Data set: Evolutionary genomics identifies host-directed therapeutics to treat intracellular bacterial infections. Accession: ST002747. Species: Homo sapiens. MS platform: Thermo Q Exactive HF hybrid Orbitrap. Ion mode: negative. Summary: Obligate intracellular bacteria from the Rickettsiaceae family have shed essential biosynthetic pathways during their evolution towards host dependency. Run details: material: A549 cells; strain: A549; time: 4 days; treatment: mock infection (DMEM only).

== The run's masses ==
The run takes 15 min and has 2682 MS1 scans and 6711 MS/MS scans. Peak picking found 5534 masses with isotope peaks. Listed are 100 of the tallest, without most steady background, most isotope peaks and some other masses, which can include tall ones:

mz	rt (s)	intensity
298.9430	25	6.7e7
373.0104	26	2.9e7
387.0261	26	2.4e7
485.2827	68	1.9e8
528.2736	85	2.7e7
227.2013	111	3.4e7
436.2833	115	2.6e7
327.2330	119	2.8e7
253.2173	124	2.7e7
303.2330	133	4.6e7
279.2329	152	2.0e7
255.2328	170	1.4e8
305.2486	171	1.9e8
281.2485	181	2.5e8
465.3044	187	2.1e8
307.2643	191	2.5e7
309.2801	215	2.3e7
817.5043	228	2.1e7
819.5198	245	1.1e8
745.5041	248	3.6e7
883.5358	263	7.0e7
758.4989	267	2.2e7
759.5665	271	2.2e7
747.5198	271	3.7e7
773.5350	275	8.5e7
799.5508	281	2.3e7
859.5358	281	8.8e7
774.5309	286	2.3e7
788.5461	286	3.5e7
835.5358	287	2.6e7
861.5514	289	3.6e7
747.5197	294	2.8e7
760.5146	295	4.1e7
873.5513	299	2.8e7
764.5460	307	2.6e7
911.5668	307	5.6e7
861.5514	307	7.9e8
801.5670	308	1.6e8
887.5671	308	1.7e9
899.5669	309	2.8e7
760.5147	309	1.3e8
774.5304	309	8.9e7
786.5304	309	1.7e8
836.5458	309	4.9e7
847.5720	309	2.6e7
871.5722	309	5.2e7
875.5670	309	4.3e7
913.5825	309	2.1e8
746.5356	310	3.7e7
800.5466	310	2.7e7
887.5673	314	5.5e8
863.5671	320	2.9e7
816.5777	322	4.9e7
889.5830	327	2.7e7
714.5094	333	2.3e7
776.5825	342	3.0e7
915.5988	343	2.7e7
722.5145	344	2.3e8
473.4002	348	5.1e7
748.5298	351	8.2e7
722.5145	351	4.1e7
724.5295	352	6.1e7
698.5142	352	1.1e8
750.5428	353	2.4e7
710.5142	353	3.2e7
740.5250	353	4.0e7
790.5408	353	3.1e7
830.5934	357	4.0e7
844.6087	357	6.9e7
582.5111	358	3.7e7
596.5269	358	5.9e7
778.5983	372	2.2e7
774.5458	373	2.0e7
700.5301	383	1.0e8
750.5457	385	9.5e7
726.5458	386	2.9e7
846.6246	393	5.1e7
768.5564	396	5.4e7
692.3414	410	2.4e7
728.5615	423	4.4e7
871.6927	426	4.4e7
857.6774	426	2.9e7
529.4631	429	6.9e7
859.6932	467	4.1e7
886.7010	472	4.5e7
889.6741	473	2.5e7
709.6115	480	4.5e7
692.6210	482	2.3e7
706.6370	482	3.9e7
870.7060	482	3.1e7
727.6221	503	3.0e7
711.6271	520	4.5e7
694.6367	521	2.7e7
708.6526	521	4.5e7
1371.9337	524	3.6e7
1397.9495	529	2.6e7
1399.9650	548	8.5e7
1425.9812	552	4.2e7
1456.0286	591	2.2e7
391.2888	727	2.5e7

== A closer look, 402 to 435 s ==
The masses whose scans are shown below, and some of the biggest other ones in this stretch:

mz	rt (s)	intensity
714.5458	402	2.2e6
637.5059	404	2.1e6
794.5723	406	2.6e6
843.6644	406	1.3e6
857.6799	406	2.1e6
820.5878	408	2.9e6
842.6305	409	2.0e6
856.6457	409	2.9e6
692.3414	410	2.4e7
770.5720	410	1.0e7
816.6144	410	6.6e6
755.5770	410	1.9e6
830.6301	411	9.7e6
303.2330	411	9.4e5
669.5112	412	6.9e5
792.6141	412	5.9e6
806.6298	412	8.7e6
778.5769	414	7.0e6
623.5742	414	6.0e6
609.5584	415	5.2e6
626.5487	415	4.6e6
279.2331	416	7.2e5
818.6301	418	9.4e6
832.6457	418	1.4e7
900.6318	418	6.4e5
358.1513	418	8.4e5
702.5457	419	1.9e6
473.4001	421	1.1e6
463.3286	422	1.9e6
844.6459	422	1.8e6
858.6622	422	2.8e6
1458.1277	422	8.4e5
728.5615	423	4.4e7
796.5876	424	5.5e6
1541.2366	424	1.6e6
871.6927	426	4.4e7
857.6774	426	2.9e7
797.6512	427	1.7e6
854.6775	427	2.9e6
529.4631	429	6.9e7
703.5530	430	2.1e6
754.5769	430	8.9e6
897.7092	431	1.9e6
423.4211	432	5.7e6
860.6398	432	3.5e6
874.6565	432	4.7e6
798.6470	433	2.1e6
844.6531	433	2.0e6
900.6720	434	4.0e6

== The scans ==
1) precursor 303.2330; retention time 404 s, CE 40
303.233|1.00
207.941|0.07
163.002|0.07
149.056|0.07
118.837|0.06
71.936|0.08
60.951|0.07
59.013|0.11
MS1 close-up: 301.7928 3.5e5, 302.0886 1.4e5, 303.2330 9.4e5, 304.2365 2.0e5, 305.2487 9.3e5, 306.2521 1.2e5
Ion formula C20H31O2-; adduct and structure open. This scan alone may not settle the call.

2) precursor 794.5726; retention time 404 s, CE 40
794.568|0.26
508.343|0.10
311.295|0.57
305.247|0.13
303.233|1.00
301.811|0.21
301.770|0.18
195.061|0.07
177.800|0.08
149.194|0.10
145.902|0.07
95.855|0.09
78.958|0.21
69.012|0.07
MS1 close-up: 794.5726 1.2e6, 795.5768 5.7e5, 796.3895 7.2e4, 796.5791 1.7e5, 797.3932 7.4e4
Ion formula C45H81NO8P-; adduct and structure open. Likely class: Glycerophospholipids. This scan alone may not settle the call.
Annotated peaks: m/z 78.958 O3P-; m/z 303.233 C20H31O2-; m/z 311.295 C20H39O2-; m/z 794.568 C45H81NO8P- (precursor)

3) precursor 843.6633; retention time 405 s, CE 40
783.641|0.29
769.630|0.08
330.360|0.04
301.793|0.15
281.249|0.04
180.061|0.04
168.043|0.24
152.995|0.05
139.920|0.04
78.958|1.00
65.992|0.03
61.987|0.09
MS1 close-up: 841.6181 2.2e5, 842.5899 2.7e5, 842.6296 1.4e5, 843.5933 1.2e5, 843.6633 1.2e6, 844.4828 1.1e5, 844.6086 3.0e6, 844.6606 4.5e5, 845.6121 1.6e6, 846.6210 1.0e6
Level 3: SM 41:2;O2 | C46H91N2O6P | [M+HCOO]-.
Annotated peaks: m/z 168.043 C4H11NO4P-

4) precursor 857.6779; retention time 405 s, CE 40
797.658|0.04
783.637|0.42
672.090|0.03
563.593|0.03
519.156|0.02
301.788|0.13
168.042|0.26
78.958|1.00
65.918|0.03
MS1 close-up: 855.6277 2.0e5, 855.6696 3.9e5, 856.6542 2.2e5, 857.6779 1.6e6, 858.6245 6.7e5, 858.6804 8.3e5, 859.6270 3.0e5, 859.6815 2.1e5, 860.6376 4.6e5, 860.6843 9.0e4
Elutes with scan 3, and the two masses fit one molecule, C46H91N2O6P, as [M+HCOO]- there and [M+CH3COO]- here. The ion is then C48H94N2O8P-.

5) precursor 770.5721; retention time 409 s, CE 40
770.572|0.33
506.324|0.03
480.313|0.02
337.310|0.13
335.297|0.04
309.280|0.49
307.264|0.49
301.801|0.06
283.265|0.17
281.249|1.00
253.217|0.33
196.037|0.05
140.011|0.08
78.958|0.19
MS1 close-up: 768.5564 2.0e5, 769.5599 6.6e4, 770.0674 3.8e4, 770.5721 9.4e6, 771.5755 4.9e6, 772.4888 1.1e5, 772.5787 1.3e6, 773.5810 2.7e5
[M-H]- of PE 38:2, C43H82NO8P (rule-based lipid annotation).
Annotated peaks: m/z 140.011 C2H7NO4P-; m/z 196.037 C5H11NO5P-; m/z 253.217 C16H29O2-; m/z 281.249 C18H33O2-; m/z 307.264 C20H35O2-; m/z 309.280 C20H37O2-; m/z 337.310 C22H41O2-; m/z 770.572 C43H81NO8P- (precursor)

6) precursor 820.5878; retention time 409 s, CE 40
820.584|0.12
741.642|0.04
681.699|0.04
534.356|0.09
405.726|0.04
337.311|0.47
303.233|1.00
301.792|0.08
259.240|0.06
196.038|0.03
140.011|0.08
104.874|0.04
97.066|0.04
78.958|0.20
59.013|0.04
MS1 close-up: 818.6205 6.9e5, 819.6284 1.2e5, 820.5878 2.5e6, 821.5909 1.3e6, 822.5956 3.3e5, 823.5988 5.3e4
Fragments are those of a phosphatidylethanolamine. Mass fits PE 20:4_22:1, C47H84NO8P, as [M-H]-.
Annotated peaks: m/z 140.011 C2H7NO4P-; m/z 303.233 C20H31O2-; m/z 337.311 C22H41O2-; m/z 534.356 C27H53NO7P-; m/z 820.584 C47H83NO8P- (precursor)

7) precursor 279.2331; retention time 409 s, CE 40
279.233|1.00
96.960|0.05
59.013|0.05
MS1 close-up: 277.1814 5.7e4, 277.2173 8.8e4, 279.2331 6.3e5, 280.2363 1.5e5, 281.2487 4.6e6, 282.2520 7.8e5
Ion formula C18H31O2-; adduct and structure open. Likely class: Fatty Acyls. Possibly formed in the source.
Annotated peaks: m/z 59.013 C2H3O2-; m/z 279.233 C18H31O2- (precursor)

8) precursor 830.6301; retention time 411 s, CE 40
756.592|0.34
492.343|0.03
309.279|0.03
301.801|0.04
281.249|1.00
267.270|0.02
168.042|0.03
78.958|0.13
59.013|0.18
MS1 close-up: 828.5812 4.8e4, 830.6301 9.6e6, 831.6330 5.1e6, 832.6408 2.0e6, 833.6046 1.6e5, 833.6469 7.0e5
C46H89NO9P-; most likely C44H86NO7P as [M+CH3COO]-. No structure assigned. Likely class: Glycerophospholipids.
Annotated peaks: m/z 281.249 C18H33O2-; m/z 756.592 C43H83NO7P- (loss of C3H6O2)

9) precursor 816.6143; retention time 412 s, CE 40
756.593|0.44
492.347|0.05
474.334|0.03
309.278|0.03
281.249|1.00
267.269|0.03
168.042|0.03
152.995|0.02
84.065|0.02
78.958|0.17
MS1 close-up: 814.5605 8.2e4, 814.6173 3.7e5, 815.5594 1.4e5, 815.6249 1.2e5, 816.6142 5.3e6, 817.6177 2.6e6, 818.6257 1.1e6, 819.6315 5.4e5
Comes out with scan 8, and the two masses fit one molecule, C44H86NO7P, as [M+CH3COO]- there and [M+HCOO]- here. That would make the ion C45H87NO9P-.
Annotated peaks: m/z 281.249 C18H33O2-; m/z 492.347 C25H51NO6P-; m/z 756.593 C43H83NO7P- (loss of C2H4O2)

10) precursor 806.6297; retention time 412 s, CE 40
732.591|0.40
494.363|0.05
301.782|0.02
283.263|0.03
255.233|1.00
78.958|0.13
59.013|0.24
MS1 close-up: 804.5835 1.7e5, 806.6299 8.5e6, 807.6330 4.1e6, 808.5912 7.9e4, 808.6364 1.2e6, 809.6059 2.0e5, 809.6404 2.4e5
C44H89NO9P-; most likely C42H86NO7P as [M+CH3COO]-. No structure assigned. Likely class: Glycerophospholipids.
Annotated peaks: m/z 255.233 C16H31O2-; m/z 732.591 C41H83NO7P- (loss of C3H6O2)

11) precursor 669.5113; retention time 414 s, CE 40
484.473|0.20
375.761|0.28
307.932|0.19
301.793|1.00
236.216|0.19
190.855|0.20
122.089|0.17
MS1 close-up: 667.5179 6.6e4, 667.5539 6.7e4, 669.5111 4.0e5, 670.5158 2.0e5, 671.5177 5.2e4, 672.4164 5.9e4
Likely inorganic or metal-containing ion.

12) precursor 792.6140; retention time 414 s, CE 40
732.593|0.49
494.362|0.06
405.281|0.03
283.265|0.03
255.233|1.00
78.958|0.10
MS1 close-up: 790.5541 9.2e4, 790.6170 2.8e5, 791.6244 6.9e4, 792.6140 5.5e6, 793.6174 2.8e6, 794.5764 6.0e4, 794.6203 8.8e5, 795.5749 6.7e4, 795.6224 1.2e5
Comes out with scan 10, and together they fit one molecule, C42H86NO7P, as [M+CH3COO]- there and [M+HCOO]- here. A weak lead: PC O-34:0, C42H86NO7P, [M+HCOO]-.
Annotated peaks: m/z 255.233 C16H31O2-; m/z 494.362 C25H53NO6P-; m/z 732.593 C41H83NO7P- (loss of C2H4O2)

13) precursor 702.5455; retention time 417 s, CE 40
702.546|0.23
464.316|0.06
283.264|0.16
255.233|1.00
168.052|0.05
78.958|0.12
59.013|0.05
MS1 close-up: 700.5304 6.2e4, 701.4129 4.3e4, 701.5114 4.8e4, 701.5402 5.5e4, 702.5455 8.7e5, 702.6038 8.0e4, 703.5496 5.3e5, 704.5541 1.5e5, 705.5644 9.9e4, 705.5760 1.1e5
C39H77NO7P-; most likely C39H78NO7P as [M-H]-. No structure assigned. Likely class: Glycerophospholipids.
Annotated peaks: m/z 59.013 C2H3O2-; m/z 255.233 C16H31O2-; m/z 283.264 C18H35O2-; m/z 702.546 C39H77NO7P- (precursor)

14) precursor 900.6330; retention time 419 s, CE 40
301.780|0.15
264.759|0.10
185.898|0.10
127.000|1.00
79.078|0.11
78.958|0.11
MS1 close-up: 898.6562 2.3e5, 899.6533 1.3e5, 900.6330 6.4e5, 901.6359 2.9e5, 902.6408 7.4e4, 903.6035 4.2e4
Ion formula probably C47H92NNaO11P-. Another ion of the same compound would help confirm this.
Annotated peaks: m/z 127.000 C3H4NaO4-

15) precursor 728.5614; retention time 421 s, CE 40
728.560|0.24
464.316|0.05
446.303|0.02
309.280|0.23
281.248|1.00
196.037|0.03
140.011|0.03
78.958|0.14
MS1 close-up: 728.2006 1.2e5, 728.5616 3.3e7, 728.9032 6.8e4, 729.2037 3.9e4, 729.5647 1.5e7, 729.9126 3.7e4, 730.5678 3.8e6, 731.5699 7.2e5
[M-H]- of PE O-36:2, C41H80NO7P.
Annotated peaks: m/z 281.248 C18H33O2-; m/z 309.280 C20H37O2-; m/z 728.560 C41H79NO7P- (precursor)

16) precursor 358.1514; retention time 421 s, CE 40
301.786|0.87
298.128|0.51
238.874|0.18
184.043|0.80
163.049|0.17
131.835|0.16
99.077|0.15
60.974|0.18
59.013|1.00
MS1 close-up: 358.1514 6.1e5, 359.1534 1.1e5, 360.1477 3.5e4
Ion formula probably C16H24NO8-. Some main peaks are unassigned, so the spectrum may be mixed.

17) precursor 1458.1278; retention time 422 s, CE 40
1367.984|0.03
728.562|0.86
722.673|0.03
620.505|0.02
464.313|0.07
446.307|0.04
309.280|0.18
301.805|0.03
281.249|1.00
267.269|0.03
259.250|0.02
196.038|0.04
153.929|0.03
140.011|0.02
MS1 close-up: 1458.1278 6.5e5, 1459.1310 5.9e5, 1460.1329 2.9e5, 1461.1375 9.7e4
Elutes with scan 15, and together they fit one molecule, C41H80NO7P, as [M-H]- there and [2M-H]- here. The ion is then C82H159N2O14P2-.
Annotated peaks: m/z 281.249 C18H33O2-; m/z 309.280 C20H37O2-

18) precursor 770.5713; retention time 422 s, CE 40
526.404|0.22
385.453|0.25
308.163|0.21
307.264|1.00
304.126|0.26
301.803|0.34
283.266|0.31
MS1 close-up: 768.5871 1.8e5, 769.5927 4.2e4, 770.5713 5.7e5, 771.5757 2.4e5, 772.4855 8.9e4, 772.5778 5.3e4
Likely the lipid PE 38:2 (C43H82NO8P, [M-H]-).
Annotated peaks: m/z 307.264 C20H35O2-; m/z 308.163 C13H27NO5P-; m/z 526.404 C30H57NO4P-

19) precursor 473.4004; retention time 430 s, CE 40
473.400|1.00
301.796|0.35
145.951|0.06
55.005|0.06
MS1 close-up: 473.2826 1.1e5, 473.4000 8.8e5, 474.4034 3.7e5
Ion formula probably C31H53O3-. This scan alone may not settle the call.

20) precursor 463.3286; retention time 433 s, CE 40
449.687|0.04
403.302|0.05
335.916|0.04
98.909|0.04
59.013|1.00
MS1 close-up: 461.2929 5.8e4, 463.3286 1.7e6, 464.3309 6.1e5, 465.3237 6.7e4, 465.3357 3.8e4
Ion formula probably C24H47O8-.

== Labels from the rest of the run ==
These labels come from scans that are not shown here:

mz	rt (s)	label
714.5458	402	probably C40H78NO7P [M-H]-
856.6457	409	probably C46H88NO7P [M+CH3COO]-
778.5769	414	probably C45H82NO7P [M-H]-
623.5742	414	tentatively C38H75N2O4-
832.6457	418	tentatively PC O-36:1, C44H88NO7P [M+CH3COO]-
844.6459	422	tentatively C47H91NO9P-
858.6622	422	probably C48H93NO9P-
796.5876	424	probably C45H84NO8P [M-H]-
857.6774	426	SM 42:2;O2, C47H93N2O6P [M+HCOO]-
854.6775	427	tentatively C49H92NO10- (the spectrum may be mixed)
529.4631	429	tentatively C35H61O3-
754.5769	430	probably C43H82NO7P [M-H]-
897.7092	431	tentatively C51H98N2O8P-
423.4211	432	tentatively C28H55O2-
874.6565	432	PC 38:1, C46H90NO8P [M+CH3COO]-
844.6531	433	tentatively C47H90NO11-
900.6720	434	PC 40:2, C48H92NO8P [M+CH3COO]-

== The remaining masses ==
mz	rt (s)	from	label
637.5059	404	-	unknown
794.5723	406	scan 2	probably C45H81NO8P-
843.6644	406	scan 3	SM 41:2;O2, C46H91N2O6P [M+HCOO]-
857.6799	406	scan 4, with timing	probably [M+CH3COO]- of the molecule that gives 843.6644 (SM 41:2;O2)
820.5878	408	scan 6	PE 20:4_22:1, C47H84NO8P [M-H]-
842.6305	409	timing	probably [M+HCOO]- of the molecule that gives 856.6457 (C46H88NO7P)
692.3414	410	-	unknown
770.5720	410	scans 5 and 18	PE 38:2, C43H82NO8P [M-H]-
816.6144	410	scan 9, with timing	probably [M+HCOO]- of the molecule that gives 830.6301 (C44H86NO7P)
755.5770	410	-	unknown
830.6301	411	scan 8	probably C44H86NO7P [M+CH3COO]-
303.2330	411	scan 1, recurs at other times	probably C20H31O2- (perhaps background, or a peak's tail)
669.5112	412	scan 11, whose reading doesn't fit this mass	unknown
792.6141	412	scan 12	tentatively PC O-34:0, C42H86NO7P [M+HCOO]-
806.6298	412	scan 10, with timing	probably [M+CH3COO]- of the molecule that gives 792.6141 (tentatively PC O-34:0)
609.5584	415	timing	probably [M+HCOO]- of the molecule that gives 623.5742 (tentatively C36H72N2O2)
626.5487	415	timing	probably [M+NO3]- of the molecule that gives 623.5742 (tentatively C36H72N2O2)
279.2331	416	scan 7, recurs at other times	C18H31O2- (perhaps background, or a peak's tail)
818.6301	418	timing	probably [M+HCOO]- of the molecule that gives 832.6457 (tentatively PC O-36:1)
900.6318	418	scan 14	tentatively C47H92NNaO11P-
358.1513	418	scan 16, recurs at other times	tentatively C16H24NO8- (the spectrum may be mixed) (perhaps background, or a peak's tail)
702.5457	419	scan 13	probably C39H78NO7P [M-H]-
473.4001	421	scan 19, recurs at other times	tentatively C31H53O3- (perhaps background, or a peak's tail)
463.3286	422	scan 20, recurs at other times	tentatively C24H47O8- (perhaps background, or a peak's tail)
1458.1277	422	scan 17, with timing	probably [2M-H]- of the molecule that gives 728.5615 (PE O-36:2)
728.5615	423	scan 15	PE O-36:2, C41H80NO7P [M-H]-
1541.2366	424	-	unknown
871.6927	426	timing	probably [M+CH3COO]- of the molecule that gives 857.6774 (SM 42:2;O2)
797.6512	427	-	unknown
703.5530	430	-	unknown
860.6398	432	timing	probably [M+HCOO]- of the molecule that gives 874.6565 (PC 38:1)
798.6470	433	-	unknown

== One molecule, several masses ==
- At 406 s, 2 masses probably come from one molecule, SM 41:2;O2 (C46H91N2O6P): 843.6644 [M+HCOO]- and 857.6799 [M+CH3COO]-.
- At 409 s, 2 masses probably come from one molecule, C46H88NO7P: 856.6457 [M+CH3COO]- and 842.6305 [M+HCOO]-.
- At 411 s, 2 masses probably come from one molecule, C44H86NO7P: 830.6301 [M+CH3COO]- and 816.6144 [M+HCOO]-.
- At 412 s, 2 masses probably come from one molecule, tentatively PC O-34:0 (C42H86NO7P): 792.6141 [M+HCOO]- and 806.6298 [M+CH3COO]-.
- At 414 s, 3 masses probably come from one molecule, C36H72N2O2: 623.5742 [M+CH3COO]-, 609.5584 [M+HCOO]- and 626.5487 [M+NO3]-.
- At 418 s, 2 masses probably come from one molecule, tentatively PC O-36:1 (C44H88NO7P): 832.6457 [M+CH3COO]- and 818.6301 [M+HCOO]-.
- At 423 s, 2 masses probably come from one molecule, PE O-36:2 (C41H80NO7P): 728.5615 [M-H]- and 1458.1277 [2M-H]-.
- At 426 s, 2 masses probably come from one molecule, SM 42:2;O2 (C47H93N2O6P): 857.6774 [M+HCOO]- and 871.6927 [M+CH3COO]-.
- At 432 s, 2 masses probably come from one molecule, PC 38:1 (C46H90NO8P): 874.6565 [M+CH3COO]- and 860.6398 [M+HCOO]-.